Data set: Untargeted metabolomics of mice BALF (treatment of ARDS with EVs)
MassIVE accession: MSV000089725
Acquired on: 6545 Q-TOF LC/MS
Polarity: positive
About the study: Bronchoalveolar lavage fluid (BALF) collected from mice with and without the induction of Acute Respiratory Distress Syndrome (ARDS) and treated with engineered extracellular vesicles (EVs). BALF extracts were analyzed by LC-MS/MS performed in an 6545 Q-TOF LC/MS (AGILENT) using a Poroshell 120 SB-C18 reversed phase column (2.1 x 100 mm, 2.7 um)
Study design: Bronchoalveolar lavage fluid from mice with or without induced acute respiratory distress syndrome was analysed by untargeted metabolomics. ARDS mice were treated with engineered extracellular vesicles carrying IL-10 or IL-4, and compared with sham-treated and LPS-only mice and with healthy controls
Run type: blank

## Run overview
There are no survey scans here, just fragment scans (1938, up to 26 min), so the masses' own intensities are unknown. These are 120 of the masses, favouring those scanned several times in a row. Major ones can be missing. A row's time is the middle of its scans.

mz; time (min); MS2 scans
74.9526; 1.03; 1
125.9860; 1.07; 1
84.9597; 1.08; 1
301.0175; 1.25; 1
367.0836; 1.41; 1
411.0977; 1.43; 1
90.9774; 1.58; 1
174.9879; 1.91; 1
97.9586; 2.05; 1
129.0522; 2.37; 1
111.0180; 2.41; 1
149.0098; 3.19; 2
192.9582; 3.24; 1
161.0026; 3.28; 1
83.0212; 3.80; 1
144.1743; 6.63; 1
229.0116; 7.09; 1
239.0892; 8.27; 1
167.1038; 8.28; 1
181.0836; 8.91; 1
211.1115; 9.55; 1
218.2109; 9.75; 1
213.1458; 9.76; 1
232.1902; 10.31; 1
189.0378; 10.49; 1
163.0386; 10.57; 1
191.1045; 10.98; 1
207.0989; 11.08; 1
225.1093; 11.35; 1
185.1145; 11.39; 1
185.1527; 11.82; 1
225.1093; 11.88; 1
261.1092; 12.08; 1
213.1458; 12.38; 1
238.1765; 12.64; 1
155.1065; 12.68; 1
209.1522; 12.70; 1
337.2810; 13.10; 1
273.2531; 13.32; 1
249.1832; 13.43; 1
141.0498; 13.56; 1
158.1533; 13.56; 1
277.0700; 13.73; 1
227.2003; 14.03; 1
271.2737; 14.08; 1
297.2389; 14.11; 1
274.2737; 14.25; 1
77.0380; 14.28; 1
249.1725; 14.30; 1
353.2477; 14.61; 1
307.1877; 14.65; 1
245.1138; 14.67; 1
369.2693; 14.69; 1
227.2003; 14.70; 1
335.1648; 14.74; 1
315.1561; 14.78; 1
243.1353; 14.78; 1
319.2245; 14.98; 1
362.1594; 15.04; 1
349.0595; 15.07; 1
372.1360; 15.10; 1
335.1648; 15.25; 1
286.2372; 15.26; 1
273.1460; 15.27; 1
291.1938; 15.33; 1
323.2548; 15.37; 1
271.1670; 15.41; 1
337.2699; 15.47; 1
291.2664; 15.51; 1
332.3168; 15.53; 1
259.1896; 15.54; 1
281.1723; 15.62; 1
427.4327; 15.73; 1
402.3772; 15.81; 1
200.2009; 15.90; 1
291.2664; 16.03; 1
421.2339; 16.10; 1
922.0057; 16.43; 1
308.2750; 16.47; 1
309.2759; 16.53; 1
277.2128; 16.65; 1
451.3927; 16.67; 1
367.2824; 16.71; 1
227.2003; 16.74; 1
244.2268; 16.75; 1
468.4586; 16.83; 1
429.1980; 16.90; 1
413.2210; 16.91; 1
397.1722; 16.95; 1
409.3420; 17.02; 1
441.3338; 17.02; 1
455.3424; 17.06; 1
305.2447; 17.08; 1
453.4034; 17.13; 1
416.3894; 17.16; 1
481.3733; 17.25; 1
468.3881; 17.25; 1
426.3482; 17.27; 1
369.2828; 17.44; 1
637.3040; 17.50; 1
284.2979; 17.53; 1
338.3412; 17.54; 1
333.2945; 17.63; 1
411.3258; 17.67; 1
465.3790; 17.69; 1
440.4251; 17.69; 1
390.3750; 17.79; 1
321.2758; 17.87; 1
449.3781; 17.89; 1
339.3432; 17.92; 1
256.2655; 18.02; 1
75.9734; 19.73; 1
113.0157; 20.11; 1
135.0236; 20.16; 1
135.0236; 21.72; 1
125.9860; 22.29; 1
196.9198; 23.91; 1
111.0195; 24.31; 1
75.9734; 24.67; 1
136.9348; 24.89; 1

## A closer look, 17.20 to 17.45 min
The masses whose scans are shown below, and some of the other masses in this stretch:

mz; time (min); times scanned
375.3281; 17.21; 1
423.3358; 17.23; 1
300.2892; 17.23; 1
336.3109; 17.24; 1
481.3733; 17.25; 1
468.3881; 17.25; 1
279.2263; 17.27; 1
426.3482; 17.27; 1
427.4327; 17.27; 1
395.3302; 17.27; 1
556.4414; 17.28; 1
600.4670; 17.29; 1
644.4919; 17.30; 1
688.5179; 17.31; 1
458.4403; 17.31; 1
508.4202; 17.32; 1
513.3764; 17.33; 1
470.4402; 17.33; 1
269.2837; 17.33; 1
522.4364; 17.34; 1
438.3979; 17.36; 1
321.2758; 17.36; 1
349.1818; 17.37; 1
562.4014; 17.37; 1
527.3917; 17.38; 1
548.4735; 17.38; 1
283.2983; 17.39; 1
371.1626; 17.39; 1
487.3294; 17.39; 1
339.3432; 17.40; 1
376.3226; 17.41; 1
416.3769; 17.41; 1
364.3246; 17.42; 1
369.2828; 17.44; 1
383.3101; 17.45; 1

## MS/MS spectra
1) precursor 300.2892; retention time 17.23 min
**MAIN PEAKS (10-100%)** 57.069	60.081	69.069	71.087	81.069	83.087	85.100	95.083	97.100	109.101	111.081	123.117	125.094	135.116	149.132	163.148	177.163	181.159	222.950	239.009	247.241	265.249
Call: The ion is C18H38NO2+. (p = 1.00).
Peak formulas, by exact mass: m/z 57.069 C4H9+ | m/z 60.081 C3H10N+ | m/z 69.069 C5H9+ | m/z 81.069 C6H9+ | m/z 109.101 C8H13+ | m/z 111.081 C7H11O+ | m/z 123.117 C9H15+ | m/z 135.116 C10H15+ | m/z 149.132 C11H17+ | m/z 163.148 C12H19+ | m/z 247.241 C18H31+ (loss of 2 H2O + NH3)
Structure candidates for C18H37NO2 [M+H]+, most likely first: 6-hydroxyoctadecanamide, CCCCCCCCCCCCC(O)CCCCC(N)=O: 0.05 | 7-hydroxyoctadecanamide, CCCCCCCCCCCC(O)CCCCCC(N)=O: 0.04 | 3-hydroxyoctadecanamide, CCCCCCCCCCCCCCCC(O)CC(N)=O (in silico): 0.04 | 4-hydroxyoctadecanamide, CCCCCCCCCCCCCCC(O)CCC(N)=O: 0.03 | not listed: 0.84

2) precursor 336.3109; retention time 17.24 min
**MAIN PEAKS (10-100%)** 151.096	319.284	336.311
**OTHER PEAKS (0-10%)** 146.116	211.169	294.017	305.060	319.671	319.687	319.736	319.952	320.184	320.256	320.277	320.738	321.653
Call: Tentatively Triethylene Glycol Monododecyl Ether, CCCCCCCCCCCCOCCOCCOCCO or a related isomer (C18H38O4, [M+NH4]+). (p = 0.67). Class: Organooxygen compounds. A better scan would help confirm this.
Peak formulas, by exact mass: m/z 151.096 C6H15O4+ | m/z 319.284 C18H39O4+ (loss of NH3) | m/z 336.311 precursor

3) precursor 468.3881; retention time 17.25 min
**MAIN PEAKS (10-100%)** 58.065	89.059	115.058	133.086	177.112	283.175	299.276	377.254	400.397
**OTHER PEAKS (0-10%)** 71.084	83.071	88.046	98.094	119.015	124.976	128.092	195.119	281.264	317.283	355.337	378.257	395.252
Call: Not annotated.

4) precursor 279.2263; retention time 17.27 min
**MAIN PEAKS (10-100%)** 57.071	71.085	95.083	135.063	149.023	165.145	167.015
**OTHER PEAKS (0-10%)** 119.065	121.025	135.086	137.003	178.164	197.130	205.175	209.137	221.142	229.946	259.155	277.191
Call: Unknown.

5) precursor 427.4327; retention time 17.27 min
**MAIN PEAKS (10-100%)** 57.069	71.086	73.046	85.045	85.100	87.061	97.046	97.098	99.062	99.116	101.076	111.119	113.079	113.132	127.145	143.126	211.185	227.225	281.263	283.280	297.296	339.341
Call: Not annotated.

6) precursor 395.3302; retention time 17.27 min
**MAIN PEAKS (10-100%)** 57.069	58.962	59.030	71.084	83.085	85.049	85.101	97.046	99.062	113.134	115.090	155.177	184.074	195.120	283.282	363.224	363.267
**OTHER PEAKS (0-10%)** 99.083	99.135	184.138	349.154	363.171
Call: Unknown.

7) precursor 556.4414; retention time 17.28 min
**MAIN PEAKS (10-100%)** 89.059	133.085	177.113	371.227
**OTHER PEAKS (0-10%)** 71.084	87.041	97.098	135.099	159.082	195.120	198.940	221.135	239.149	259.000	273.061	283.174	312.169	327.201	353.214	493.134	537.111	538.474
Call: Likely Octaethylene glycol monododecyl ether, CCCCCCCCCCCCOCCOCCOCCOCCOCCOCCOCCOCCO or a close isomer (C28H58O9, [M+NH4]+). (p = 0.72). Class: Organooxygen compounds.
Peak formulas, by exact mass: m/z 71.084 C5H11+ | m/z 89.059 C4H9O2+ | m/z 133.085 C6H13O3+ | m/z 177.113 C8H17O4+ | m/z 239.149 C10H23O6+ | m/z 283.174 C12H27O7+ | m/z 327.201 C14H31O8+ | m/z 371.227 C16H35O9+

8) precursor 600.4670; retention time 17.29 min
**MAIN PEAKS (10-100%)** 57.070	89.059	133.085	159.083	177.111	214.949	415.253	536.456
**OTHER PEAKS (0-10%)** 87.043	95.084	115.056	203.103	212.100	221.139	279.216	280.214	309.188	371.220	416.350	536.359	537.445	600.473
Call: The ion is C30H66NO10+. (p = 1.00).
Peak formulas, by exact mass: m/z 57.070 C4H9+ | m/z 89.059 C4H9O2+ | m/z 95.084 C7H11+ | m/z 133.085 C6H13O3+ | m/z 221.139 C10H21O5+ | m/z 279.216 C14H31O5+ | m/z 280.214 C13H30NO5+ | m/z 415.253 C18H39O10+ | m/z 536.456 C29H62NO7+ (loss of CH2O2 + H2O) | m/z 600.473 precursor

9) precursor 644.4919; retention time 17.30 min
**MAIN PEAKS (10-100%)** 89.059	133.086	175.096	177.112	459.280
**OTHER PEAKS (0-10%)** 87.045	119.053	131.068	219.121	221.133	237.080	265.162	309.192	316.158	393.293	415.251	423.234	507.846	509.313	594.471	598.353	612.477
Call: C32H70NO11+; most likely C32H66O11 as [M+NH4]+. No structure assigned. (p = 0.85).
Peak formulas, by exact mass: m/z 87.045 C4H7O2+ | m/z 89.059 C4H9O2+ | m/z 133.086 C6H13O3+ | m/z 175.096 C8H15O4+ | m/z 177.112 C8H17O4+ | m/z 219.121 C10H19O5+ | m/z 221.133 C17H17+ | m/z 309.192 C14H29O7+ | m/z 415.251 C18H39O10+ | m/z 459.280 C20H43O11+
Structure candidates for C32H66O11 [M+NH4]+, most likely first: CCCCCCCCCCCCOCCOCCOCCOCCOCCOCCOCCOCCOCCOCCO: 0.37 | CC(C)CC(C)CC(CC(C)C)OCCOCCOCCOCCOCCOCCOCCOCCOCCOCCO: 0.06 | CCCCCCCCCCC(C)OCCOCCOCCOCCOCCOCCOCCOCCOCCOCCO (in silico): 0.04 | not listed: 0.53

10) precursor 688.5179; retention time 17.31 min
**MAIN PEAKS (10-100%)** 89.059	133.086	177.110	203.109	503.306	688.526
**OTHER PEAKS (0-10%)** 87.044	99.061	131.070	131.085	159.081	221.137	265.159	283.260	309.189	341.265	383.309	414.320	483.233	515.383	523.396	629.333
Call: C34H74NO12+; most likely C34H70O12 as [M+NH4]+. No structure assigned. (p = 0.84). Class: Organooxygen compounds.
Peak formulas, by exact mass: m/z 87.044 C4H7O2+ | m/z 89.059 C4H9O2+ | m/z 131.070 C6H11O3+ | m/z 131.085 C10H11+ | m/z 133.086 C6H13O3+ | m/z 159.081 C11H11O+ | m/z 221.137 C10H21O5+ | m/z 265.159 C19H21O+ | m/z 309.189 C14H29O7+ | m/z 503.306 C22H47O12+ | m/z 688.526 precursor
Structure candidates for C34H70O12 [M+NH4]+, most likely first: CCCCCCCCCCCCOCCOCCOCCOCCOCCOCCOCCOCCOCCOCCOCCO: 0.36 | CCCCCCCCCCC(C)OCCOCCOCCOCCOCCOCCOCCOCCOCCOCCOCCO (in silico): 0.04 | not listed: 0.60

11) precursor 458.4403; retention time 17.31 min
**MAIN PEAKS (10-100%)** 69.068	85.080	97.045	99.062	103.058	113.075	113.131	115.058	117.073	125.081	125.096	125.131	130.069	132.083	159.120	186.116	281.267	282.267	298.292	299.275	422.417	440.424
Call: Neutral losses: 2 H2O to 422.417.

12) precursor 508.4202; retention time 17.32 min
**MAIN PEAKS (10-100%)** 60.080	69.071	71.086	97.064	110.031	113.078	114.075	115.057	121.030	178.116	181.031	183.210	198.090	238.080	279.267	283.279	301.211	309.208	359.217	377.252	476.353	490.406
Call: Neutral losses: H2O to 490.406.

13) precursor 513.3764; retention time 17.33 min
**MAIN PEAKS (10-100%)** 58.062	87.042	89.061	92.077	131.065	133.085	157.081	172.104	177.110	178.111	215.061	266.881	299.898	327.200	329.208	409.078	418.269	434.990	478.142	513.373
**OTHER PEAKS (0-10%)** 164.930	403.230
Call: Unknown.

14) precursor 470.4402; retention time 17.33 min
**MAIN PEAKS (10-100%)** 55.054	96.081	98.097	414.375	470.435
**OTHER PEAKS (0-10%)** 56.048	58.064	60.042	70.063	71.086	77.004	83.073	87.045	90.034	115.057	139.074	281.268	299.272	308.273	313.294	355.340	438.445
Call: Formula candidates: C32H56NO+, score 0.53. The first would be C32H55NO as [M+H]+. Assuming C32H56NO+: fragment formulas: 414.375 C28H48NO+, 299.272 C22H35+, 98.097 C6H12N+, 96.081 C6H10N+, 58.064 C3H8N+, 56.048 C3H6N+, 55.054 C4H7+. Neutral losses: C4H8 to 414.375.

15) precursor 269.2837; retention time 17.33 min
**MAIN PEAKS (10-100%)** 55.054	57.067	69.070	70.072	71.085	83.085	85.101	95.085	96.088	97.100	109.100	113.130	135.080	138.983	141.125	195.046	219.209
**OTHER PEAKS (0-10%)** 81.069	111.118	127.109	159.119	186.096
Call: A weak lead: FOH 18:1, C18H36O, [M+H]+. (p = 0.62).
Peak formulas, by exact mass: m/z 55.054 C4H7+ | m/z 69.070 C5H9+ | m/z 71.085 C5H11+ | m/z 81.069 C6H9+ | m/z 83.085 C6H11+ | m/z 85.101 C6H13+ | m/z 95.085 C7H11+ | m/z 97.100 C7H13+

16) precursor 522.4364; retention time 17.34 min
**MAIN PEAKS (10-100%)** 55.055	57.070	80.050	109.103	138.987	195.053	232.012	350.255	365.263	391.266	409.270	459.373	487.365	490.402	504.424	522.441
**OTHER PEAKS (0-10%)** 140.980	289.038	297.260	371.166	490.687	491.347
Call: Neutral losses: H2O to 504.424.

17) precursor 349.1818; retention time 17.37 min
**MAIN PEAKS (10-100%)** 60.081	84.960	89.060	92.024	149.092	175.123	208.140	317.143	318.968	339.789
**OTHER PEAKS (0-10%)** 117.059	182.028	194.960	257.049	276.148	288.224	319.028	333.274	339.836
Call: Not annotated.

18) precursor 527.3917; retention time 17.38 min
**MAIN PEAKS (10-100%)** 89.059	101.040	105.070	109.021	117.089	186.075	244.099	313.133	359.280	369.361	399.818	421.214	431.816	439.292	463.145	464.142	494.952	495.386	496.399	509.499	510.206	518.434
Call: Unknown.

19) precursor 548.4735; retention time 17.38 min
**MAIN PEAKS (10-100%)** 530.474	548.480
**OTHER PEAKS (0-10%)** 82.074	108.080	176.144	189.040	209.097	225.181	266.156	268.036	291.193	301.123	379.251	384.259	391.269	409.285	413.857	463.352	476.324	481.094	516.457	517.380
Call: Unknown.

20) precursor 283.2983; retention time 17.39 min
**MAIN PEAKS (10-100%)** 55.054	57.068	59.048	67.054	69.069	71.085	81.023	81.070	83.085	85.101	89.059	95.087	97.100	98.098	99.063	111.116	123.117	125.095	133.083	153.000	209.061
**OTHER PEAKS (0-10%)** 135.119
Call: No confident match or formula.

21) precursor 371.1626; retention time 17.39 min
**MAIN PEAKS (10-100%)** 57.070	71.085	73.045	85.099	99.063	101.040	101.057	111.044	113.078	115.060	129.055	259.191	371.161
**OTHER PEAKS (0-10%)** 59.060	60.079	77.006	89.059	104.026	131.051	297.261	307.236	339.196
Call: No annotation.

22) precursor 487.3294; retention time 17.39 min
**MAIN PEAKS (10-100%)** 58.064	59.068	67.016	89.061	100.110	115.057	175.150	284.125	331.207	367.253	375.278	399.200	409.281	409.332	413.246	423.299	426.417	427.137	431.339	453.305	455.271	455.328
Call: Neutral losses: C6H6 to 409.281.

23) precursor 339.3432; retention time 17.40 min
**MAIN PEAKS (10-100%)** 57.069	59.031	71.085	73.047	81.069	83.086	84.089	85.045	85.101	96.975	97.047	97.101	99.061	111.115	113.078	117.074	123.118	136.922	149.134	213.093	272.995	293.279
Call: Unassigned.

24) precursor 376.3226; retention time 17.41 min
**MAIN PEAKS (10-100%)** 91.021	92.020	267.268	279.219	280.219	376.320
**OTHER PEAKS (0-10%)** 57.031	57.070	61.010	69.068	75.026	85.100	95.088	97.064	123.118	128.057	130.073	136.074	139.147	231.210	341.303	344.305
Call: Tentative composition C24H42NO2+. (p = 0.60).
Peak formulas, by exact mass: m/z 57.070 C4H9+ | m/z 85.100 C6H13+ | m/z 97.064 C6H9O+ | m/z 123.118 C9H15+ | m/z 231.210 C17H27+ | m/z 267.268 C18H35O+ | m/z 376.320 precursor

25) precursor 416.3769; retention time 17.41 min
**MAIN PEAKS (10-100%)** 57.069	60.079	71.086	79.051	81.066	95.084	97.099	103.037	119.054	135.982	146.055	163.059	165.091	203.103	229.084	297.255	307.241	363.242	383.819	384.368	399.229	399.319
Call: No annotation.

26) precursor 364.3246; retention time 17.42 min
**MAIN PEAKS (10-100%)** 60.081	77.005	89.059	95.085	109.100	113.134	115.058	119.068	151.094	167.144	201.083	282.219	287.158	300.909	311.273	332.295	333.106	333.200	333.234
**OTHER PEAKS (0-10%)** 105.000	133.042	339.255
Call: Formula candidates: C23H42NO2+, score 0.39.

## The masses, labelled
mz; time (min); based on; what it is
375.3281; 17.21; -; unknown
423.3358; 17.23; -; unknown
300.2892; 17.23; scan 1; C18H38NO2+
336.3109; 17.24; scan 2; tentatively Triethylene Glycol Monododecyl Ether or an isomer, C18H38O4 [M+NH4]+, usually a lab contaminant
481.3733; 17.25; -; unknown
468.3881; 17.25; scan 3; unknown
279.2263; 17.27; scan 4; unknown
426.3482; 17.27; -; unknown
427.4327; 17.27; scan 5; unknown
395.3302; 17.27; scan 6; unknown
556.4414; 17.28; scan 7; likely Octaethylene glycol monododecyl ether or an isomer, C28H58O9 [M+NH4]+, usually a lab contaminant
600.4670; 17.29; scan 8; C30H66NO10+
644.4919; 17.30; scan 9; probably C32H66O11 [M+NH4]+
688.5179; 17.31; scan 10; probably C34H70O12 [M+NH4]+
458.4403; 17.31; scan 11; unknown
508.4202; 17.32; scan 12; unknown
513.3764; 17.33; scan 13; unknown
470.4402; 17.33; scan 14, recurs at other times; unknown (perhaps background, or a peak's tail)
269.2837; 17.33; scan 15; tentatively FOH 18:1, C18H36O [M+H]+
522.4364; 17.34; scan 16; unknown
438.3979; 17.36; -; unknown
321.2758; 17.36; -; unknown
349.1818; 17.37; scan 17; unknown
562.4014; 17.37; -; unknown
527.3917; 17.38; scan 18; unknown
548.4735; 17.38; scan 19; unknown
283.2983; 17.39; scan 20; unknown
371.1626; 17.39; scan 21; unknown
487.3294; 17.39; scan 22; unknown
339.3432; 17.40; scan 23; unknown
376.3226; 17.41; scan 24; tentatively C24H42NO2+
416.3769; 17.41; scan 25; unknown
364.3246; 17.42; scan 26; unknown
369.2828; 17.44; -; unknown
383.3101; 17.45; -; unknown